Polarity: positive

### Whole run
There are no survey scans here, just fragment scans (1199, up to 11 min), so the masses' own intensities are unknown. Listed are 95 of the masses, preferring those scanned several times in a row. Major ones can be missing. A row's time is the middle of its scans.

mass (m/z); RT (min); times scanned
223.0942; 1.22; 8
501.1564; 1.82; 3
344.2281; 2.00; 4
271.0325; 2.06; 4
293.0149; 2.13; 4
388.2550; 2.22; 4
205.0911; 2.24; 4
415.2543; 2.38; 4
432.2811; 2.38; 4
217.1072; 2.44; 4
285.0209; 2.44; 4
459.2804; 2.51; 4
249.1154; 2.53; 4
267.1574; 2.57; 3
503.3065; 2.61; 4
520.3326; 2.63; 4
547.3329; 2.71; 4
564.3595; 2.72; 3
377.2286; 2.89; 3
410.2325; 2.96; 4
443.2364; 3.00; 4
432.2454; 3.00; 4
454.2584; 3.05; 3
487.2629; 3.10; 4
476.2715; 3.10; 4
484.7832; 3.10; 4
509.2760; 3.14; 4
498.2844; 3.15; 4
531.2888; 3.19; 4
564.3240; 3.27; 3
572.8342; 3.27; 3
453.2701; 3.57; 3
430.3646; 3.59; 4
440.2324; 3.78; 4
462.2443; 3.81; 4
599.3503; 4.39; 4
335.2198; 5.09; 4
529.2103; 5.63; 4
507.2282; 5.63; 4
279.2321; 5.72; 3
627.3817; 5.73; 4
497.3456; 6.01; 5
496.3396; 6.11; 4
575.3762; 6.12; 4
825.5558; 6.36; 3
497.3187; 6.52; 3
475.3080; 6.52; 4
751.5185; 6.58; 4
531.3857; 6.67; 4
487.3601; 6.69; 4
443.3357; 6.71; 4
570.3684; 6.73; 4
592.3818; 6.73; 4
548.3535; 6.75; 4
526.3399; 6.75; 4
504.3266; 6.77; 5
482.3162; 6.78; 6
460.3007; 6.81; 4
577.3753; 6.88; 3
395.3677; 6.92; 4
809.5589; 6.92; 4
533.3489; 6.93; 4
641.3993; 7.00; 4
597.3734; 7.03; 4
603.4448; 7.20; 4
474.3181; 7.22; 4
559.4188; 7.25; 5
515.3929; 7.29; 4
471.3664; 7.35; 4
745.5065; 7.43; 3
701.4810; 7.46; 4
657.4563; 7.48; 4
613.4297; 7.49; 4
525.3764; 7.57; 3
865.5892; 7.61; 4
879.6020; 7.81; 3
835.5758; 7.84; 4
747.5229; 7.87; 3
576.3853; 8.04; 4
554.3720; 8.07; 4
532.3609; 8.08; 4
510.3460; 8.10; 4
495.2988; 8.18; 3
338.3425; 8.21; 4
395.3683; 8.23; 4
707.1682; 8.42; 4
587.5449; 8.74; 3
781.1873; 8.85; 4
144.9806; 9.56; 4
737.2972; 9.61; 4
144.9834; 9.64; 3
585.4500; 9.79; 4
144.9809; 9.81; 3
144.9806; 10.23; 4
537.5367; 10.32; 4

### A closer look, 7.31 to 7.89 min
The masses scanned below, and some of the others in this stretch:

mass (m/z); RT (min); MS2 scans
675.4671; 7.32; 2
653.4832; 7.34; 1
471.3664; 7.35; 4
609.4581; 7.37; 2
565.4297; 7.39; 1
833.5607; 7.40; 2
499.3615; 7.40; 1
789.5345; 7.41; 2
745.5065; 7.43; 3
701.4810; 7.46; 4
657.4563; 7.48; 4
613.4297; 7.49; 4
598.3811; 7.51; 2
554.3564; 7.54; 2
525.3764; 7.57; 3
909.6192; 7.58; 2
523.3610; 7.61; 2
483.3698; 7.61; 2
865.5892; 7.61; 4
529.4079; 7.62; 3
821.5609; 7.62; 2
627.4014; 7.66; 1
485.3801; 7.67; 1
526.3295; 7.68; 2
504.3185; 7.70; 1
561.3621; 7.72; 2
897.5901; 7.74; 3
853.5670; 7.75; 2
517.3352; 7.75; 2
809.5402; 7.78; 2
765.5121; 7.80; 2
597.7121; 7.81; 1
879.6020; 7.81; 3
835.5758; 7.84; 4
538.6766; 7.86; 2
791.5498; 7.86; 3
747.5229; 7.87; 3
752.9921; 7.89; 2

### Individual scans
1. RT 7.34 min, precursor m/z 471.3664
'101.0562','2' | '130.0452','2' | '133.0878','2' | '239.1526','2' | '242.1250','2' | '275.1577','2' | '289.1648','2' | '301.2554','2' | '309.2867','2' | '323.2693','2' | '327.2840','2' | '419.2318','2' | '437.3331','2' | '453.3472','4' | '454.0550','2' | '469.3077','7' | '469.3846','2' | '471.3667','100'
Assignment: Ion formula probably C27H51O6+. This scan alone may not settle the call.

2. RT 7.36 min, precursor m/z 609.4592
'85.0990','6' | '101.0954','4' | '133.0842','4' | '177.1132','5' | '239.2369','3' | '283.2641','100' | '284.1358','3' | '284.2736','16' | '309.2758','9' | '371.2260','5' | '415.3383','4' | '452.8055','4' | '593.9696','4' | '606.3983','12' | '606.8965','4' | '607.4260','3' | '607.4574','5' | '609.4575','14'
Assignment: Ion formula probably C32H65O10+. This scan alone may not settle the call.

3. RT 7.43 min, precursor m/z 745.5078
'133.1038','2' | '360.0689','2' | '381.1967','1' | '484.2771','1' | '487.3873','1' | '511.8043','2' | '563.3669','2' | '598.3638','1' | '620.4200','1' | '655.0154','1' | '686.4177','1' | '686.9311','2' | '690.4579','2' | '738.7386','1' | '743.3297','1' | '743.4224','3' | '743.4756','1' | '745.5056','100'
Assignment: Ion formula probably C38H74NaO12+. This scan alone may not settle the call.

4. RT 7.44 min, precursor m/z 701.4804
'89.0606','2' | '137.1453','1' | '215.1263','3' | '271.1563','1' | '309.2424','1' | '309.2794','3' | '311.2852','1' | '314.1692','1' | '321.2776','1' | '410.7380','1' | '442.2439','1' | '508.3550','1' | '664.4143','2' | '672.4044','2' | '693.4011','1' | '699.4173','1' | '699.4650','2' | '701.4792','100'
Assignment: Ion formula probably C36H70NaO11+. This scan alone may not settle the call.

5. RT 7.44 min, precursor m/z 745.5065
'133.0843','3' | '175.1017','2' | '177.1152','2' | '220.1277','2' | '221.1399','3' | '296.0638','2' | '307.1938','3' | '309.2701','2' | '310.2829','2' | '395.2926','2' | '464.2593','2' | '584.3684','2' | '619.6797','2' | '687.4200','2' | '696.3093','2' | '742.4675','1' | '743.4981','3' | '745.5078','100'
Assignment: Composition C38H74NaO12+; not identified further. This scan alone may not settle the call.

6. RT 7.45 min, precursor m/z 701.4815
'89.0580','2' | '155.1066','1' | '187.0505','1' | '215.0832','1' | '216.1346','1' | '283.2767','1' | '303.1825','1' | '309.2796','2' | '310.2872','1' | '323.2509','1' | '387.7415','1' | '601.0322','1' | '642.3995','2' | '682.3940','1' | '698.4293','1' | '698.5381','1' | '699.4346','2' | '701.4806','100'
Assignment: Ion formula probably C36H70NaO11+. This scan alone may not settle the call.

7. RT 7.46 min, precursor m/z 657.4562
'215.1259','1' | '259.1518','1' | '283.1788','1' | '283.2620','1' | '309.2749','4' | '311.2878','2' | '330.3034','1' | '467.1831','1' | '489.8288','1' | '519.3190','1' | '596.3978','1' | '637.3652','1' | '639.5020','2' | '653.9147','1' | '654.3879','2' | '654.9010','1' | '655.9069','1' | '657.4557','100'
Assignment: Ion formula probably C34H66NaO10+. This scan alone may not settle the call.

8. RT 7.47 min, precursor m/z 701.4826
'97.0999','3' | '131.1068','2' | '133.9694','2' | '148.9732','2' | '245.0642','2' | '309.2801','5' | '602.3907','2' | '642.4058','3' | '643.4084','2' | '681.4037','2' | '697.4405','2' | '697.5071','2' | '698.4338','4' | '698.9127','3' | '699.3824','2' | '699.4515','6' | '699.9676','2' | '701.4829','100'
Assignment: Ion formula probably C36H70NaO11+. This scan alone may not settle the call.

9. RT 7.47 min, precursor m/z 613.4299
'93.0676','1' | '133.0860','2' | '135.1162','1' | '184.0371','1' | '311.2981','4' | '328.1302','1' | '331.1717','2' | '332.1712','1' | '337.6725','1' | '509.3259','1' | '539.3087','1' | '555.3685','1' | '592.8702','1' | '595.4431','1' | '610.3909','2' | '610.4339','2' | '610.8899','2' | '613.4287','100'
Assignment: Composition C32H62NaO9+; not identified further. This scan alone may not settle the call.

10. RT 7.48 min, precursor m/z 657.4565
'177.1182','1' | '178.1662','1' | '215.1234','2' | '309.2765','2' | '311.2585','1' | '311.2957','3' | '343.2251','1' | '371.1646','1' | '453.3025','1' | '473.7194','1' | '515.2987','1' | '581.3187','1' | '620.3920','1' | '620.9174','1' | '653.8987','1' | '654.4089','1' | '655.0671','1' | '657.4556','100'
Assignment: Ion formula probably C34H66NaO10+. This scan alone may not settle the call.

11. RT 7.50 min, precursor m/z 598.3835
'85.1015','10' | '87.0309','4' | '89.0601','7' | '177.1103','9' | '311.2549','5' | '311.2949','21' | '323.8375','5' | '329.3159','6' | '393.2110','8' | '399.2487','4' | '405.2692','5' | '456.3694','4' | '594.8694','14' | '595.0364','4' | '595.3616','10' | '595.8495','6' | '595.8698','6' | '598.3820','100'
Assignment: Low-mass fragments fit 89.0601 C4H9O2+, 85.1015 C6H13+. Often a marker: 89.0601 (polyethylene glycol unit); isomers are possible.

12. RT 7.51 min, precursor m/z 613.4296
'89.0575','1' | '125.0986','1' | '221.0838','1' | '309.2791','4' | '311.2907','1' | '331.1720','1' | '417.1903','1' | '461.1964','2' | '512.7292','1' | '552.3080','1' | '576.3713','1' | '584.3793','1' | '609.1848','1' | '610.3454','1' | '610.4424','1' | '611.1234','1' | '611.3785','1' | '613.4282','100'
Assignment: Ion formula probably C32H62NaO9+. This scan alone may not settle the call.

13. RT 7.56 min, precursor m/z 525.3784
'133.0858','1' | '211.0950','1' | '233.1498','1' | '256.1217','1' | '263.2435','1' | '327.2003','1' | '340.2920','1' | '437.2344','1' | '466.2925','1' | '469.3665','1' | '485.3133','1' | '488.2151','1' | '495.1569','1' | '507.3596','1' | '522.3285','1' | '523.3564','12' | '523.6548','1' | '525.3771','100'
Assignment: Ion formula probably C28H54NaO7+. This scan alone may not settle the call.

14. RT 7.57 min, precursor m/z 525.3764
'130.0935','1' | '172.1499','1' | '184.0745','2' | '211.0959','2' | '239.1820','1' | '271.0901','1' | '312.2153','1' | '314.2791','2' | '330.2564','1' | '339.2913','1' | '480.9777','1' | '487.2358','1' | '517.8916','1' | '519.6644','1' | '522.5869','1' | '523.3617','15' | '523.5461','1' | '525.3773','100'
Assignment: Ion formula probably C28H54NaO7+. This scan alone may not settle the call.

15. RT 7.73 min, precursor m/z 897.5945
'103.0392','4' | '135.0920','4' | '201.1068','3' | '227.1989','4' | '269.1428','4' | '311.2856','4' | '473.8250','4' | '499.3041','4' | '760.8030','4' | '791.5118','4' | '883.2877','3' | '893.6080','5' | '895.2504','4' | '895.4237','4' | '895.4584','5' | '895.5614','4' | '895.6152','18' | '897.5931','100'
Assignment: Low-mass fragments fit 135.0920 C8H11N2+, 103.0392 C4H7O3+.

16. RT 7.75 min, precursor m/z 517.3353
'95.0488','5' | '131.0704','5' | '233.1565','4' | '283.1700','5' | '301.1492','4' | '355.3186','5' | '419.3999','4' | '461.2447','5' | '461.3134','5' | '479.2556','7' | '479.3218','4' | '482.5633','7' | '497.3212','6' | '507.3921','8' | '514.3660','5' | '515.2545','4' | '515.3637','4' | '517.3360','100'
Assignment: Ion formula probably C27H49O9+. This scan alone may not settle the call.

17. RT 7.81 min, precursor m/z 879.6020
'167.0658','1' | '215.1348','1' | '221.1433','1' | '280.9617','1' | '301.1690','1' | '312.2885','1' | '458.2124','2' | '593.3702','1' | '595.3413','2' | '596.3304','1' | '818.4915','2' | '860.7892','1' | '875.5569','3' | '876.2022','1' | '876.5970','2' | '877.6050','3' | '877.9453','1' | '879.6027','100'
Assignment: Ion formula probably C44H88NaO15+. This ion alone may not settle the call.

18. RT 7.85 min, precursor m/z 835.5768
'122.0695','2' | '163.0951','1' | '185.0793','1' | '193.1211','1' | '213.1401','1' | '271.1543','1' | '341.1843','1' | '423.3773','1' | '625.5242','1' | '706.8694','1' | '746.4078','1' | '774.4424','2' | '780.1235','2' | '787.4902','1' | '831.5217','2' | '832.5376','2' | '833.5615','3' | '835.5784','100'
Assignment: Ion formula probably C42H84NaO14+. This ion alone may not settle the call.

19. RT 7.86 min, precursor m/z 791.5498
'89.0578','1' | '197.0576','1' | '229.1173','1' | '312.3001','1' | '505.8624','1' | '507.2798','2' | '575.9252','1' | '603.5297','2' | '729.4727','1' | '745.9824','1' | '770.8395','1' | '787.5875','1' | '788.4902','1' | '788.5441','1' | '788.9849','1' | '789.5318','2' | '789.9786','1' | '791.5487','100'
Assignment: Ion formula probably C41H80N2O10P+. This scan alone may not settle the call.

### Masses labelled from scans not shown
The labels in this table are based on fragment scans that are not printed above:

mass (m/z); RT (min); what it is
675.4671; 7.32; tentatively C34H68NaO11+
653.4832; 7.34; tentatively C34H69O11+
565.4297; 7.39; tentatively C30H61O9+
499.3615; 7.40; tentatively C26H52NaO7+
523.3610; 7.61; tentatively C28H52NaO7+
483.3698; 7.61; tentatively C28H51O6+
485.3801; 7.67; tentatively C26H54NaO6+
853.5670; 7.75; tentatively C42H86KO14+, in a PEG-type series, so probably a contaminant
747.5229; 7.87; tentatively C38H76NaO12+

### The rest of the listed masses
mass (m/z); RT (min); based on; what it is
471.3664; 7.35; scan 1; tentatively C27H51O6+, in a PEG-type series, so probably a contaminant
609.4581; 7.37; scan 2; tentatively C32H65O10+
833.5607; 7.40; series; probably a PEG-type polymer or detergent, in a series 44.026 Da apart in neutral mass
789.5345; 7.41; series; probably a PEG-type polymer or detergent, in a series 44.026 Da apart in neutral mass
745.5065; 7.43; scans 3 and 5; tentatively C38H74NaO12+, in a PEG-type series, so probably a contaminant
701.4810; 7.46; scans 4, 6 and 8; tentatively C36H70NaO11+, in a PEG-type series, so probably a contaminant
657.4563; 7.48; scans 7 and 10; tentatively C34H66NaO10+, in a PEG-type series, so probably a contaminant
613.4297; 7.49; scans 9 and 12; probably C32H62NaO9+, in a PEG-type series, so probably a contaminant
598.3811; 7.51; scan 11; unlabelled
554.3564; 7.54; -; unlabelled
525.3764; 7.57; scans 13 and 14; tentatively C28H54NaO7+, in a PEG-type series, so probably a contaminant
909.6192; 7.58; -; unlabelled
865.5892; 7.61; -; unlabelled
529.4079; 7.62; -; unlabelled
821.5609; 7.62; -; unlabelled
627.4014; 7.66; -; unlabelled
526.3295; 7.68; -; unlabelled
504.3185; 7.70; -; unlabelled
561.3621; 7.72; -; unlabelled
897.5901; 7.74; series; probably a PEG-type polymer or detergent, in a series 44.026 Da apart in neutral mass
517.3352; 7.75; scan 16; tentatively C27H49O9+
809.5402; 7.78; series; probably a PEG-type polymer or detergent, in a series 44.026 Da apart in neutral mass
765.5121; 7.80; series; probably a PEG-type polymer or detergent, in a series 44.026 Da apart in neutral mass
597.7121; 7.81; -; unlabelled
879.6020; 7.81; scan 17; tentatively C44H88NaO15+
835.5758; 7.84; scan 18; tentatively C42H84NaO14+
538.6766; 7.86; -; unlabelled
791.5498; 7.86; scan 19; tentatively C41H80N2O10P+
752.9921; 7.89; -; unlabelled